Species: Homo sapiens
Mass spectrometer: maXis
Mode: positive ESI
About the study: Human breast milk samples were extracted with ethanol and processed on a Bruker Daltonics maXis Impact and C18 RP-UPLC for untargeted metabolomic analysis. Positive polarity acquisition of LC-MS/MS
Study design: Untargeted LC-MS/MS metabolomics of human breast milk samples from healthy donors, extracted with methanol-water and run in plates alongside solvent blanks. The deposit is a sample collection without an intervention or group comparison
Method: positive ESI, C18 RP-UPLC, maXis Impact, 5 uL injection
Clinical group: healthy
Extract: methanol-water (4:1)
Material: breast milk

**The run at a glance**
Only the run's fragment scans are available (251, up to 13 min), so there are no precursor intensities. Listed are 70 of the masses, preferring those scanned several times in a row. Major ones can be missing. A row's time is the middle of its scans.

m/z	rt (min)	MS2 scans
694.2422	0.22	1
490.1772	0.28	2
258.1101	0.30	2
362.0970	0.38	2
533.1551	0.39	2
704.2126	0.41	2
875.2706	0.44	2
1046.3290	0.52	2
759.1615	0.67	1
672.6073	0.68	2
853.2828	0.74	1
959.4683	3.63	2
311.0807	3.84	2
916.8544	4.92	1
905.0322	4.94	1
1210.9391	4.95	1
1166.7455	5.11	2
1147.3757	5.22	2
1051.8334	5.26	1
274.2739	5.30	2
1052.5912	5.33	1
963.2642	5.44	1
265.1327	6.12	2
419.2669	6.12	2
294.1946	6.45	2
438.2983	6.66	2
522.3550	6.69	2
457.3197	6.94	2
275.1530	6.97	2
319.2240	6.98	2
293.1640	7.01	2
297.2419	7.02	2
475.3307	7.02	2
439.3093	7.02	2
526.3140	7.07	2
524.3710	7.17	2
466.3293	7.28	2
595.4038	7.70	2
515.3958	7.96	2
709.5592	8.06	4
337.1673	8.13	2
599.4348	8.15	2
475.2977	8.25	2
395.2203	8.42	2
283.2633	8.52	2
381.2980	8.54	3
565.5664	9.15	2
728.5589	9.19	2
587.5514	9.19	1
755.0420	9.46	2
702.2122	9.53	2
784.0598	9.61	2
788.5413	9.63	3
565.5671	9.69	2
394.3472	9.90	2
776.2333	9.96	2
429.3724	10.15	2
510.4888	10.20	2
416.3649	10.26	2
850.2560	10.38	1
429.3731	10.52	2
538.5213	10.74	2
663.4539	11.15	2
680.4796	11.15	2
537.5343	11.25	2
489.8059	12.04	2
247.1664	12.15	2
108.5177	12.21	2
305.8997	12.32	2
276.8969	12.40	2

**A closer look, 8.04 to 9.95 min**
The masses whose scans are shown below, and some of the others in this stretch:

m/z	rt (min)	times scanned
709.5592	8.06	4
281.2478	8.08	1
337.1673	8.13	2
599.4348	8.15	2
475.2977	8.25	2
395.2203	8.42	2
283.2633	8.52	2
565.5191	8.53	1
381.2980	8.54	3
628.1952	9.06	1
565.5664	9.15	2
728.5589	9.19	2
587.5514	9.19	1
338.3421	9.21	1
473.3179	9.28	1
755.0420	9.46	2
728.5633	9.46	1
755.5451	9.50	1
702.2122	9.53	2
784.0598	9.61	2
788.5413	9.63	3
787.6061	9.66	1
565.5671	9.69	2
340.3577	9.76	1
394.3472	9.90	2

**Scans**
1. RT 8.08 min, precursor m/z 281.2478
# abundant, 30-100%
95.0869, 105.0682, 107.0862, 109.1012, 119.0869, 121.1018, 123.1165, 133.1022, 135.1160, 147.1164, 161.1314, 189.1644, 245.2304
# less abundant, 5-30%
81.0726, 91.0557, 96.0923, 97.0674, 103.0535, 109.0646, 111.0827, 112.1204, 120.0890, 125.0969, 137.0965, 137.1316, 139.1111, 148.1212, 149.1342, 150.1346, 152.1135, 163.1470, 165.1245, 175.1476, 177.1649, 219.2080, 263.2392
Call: Composition C18H33O2+; not identified further. A better scan would help confirm this.

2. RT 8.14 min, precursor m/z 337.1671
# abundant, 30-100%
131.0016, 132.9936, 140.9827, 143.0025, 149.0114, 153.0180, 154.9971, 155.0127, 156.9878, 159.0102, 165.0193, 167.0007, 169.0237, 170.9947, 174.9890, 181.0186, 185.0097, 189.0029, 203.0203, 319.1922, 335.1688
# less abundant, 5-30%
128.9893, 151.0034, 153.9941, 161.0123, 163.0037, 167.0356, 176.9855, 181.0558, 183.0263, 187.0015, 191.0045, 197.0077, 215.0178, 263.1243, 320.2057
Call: Reads as metal adduct ion.

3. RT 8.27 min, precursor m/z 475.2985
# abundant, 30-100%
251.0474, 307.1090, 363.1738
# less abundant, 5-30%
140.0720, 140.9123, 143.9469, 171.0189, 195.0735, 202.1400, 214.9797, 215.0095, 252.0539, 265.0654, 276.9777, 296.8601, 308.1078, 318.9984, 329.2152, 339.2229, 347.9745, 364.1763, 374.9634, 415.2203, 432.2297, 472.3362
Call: Likely formula C28H43O4P ([M+H]+, ion C28H44O4P+). A better scan would help confirm this.
Structure candidates for C28H43O4P [M+H]+, most likely first: bis(2,4-ditert-butylphenyl) hydrogen phosphate, CC(C)(C)c1ccc(OP(=O)(O)Oc2ccc(C(C)(C)C)cc2C(C)(C)C)c(C(C)(C)C)c1, p=0.47; something else, p=0.53
Peak formulas, by exact mass: 251.0474 C12H12O4P+; 307.1090 C16H20O4P+ loss of C12H24; 363.1738 C20H28O4P+ loss of C8H16

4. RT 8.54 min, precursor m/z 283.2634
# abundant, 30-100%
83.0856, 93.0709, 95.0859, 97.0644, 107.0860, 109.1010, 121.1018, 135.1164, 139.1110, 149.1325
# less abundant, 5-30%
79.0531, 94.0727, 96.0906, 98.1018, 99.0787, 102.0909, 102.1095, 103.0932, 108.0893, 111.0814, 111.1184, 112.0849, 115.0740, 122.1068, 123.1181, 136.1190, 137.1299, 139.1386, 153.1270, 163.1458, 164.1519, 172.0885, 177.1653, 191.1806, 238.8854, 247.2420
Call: Likely formula C18H34O2 ([M+H]+, ion C18H35O2+).
Peak formulas, by exact mass: 83.0856 C6H11+; 95.0859 C7H11+ loss of C11H24O2; 97.0644 C6H9O+ loss of C12H26O; 107.0860 C8H11+; 109.1010 C8H13+ loss of C10H22O2; 111.0814 C7H11O+ loss of C11H24O; 121.1018 C9H13+; 135.1164 C10H15+; 139.1110 C9H15O+ loss of C9H20O; 149.1325 C11H17+; 153.1270 C10H17O+ loss of C8H18O; 247.2420 C18H31+ loss of 2 H2O

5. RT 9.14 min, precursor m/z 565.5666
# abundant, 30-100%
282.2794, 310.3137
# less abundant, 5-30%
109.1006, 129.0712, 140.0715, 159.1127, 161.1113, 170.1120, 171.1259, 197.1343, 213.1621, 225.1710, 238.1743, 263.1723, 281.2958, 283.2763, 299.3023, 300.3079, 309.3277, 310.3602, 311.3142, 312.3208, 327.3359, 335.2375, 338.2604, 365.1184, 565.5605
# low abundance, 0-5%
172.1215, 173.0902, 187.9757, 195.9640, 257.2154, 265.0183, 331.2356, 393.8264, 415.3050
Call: Composition C36H73N2O2+; not identified further. A better scan would help confirm this.

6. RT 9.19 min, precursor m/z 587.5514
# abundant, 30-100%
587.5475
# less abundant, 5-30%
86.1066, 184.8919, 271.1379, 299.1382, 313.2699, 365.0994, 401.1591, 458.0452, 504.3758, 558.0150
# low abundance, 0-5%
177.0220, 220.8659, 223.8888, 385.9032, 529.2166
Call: Composition C36H72N2NaO2+; not identified further. Another ion of the same compound would help confirm this.

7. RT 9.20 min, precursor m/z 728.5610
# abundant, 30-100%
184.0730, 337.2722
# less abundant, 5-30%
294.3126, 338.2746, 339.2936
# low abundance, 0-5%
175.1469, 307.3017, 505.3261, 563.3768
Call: Composition C41H79NO7P+; not identified further. A better scan would help confirm this.
Peak formulas, by exact mass: 184.0730 C5H15NO4P+; 337.2722 C21H37O3+; 505.3261 C26H50O7P+

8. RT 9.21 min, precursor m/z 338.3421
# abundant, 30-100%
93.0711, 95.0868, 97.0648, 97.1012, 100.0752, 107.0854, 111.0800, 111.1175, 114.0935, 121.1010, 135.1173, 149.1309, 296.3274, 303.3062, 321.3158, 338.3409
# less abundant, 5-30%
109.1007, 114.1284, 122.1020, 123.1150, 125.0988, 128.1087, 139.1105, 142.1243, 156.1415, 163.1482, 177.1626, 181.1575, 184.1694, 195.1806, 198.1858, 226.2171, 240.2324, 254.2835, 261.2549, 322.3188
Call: Likely formula C22H43NO ([M+H]+, ion C22H44NO+).
Peak formulas, by exact mass: 97.0648 C6H9O+; 97.1012 C7H13+; 100.0752 C5H10NO+; 107.0854 C8H11+; 109.1007 C8H13+; 111.0800 C7H11O+; 111.1175 C8H15+; 114.1284 C7H16N+; 121.1010 C9H13+; 135.1173 C10H15+; 163.1482 C12H19+; 184.1694 C11H22NO+ loss of C11H22; 198.1858 C12H24NO+ loss of C10H20; 226.2171 C14H28NO+ loss of C8H16; 240.2324 C15H30NO+ loss of C7H14; 254.2835 C17H36N+ loss of C5H8O; 321.3158 C22H41O+ loss of NH3; 338.3409 C22H44NO+ (precursor)

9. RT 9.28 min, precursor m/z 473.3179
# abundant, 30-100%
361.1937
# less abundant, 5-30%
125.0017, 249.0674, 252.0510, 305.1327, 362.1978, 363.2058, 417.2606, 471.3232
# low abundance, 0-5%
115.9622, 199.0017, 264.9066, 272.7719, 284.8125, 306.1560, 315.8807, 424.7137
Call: Likely formula C29H45O3P ([M+H]+, ion C29H46O3P+). A better scan would help confirm this.
Structure candidates for C29H45O3P [M+H]+, most likely first: CC(C)(C)c1ccc(OP(C)(=O)Oc2ccc(C(C)(C)C)cc2C(C)(C)C)c(C(C)(C)C)c1, p=0.22; bis(2,4-ditert-butylphenyl) methyl phosphite, COP(Oc1ccc(C(C)(C)C)cc1C(C)(C)C)Oc1ccc(C(C)(C)C)cc1C(C)(C)C, p=0.12; Cc1cc(C(C)(C)C)c(OP(O)Oc2ccc(C(C)(C)C)cc2C(C)(C)C)c(C(C)(C)C)c1, p=0.10; something else, p=0.56
Peak formulas, by exact mass: 249.0674 C13H14O3P+; 361.1937 C21H30O3P+ loss of C8H16

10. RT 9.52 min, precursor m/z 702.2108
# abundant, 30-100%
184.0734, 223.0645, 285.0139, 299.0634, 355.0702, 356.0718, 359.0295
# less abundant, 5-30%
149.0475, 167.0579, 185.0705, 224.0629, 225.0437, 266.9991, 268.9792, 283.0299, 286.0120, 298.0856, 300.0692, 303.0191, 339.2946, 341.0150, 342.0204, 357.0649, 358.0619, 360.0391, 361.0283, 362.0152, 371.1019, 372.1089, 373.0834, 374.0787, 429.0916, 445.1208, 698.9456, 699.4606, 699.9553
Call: Reads as siloxane background ion.

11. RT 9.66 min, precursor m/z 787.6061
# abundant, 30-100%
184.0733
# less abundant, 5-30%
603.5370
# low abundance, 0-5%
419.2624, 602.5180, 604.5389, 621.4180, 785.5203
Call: Composition C44H85NO8P+; not identified further. Likely class: Glycerophospholipids. What was isolated is the M+1 isotope of that ion.

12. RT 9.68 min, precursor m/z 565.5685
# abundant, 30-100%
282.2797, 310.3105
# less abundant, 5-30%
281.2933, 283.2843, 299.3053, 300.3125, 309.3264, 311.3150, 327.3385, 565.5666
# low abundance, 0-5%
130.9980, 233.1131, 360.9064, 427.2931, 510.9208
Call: [M+H]+ of C36H72N2O2; probably N-[2-(hexadecanoylamino)ethyl]octadecanamide, CCCCCCCCCCCCCCCCCC(=O)NCCNC(=O)CCCCCCCCCCCCCCC or a near isomer.
Peak formulas, by exact mass: 282.2797 C18H36NO+; 299.3053 C18H39N2O+; 309.3264 C20H41N2+; 310.3105 C20H40NO+; 327.3385 C20H43N2O+; 565.5666 C36H73N2O2+ (precursor)

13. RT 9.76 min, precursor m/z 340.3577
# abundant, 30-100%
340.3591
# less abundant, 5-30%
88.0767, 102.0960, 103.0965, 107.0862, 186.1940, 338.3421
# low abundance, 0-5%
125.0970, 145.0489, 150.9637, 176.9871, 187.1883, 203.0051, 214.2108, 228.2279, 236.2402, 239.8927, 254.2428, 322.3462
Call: Tentative composition C22H46NO+.

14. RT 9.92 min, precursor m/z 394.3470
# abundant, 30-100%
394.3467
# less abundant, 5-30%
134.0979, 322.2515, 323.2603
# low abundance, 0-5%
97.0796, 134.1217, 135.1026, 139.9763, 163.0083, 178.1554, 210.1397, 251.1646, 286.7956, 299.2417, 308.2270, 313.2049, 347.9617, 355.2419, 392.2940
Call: Composition C28H44N+; not identified further. A better scan would help confirm this.

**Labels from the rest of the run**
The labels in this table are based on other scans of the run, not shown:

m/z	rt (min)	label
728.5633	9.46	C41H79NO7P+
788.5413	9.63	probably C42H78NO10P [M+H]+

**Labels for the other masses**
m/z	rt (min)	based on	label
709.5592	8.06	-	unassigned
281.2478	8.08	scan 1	probably C18H33O2+
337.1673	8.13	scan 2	probably a metal adduct ion
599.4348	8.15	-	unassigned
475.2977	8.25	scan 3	probably C28H43O4P [M+H]+
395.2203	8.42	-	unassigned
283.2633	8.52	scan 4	probably C18H34O2 [M+H]+
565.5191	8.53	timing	probably [2M+H]+ of the molecule that gives 283.2633 (C18H34O2)
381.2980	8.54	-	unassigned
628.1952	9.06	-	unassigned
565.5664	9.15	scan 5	probably C36H73N2O2+
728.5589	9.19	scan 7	probably C41H79NO7P+
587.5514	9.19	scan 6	probably C36H72N2NaO2+
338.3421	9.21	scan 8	probably C22H43NO [M+H]+
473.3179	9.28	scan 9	probably C29H45O3P [M+H]+
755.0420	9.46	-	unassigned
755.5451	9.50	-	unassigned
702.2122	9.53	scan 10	probably a siloxane background ion
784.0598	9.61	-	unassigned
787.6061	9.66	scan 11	perhaps an isotope peak of C44H85NO8P+
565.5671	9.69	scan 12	likely N-[2-(hexadecanoylamino)ethyl]octadecanamide or an isomer, C36H72N2O2 [M+H]+, usually a lab contaminant
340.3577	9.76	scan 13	tentatively C22H46NO+
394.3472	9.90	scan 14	probably C28H44N+

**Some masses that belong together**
- At 8.52 min, 2 masses probably come from one molecule, C18H34O2: 283.2633 [M+H]+ and 565.5191 [2M+H]+.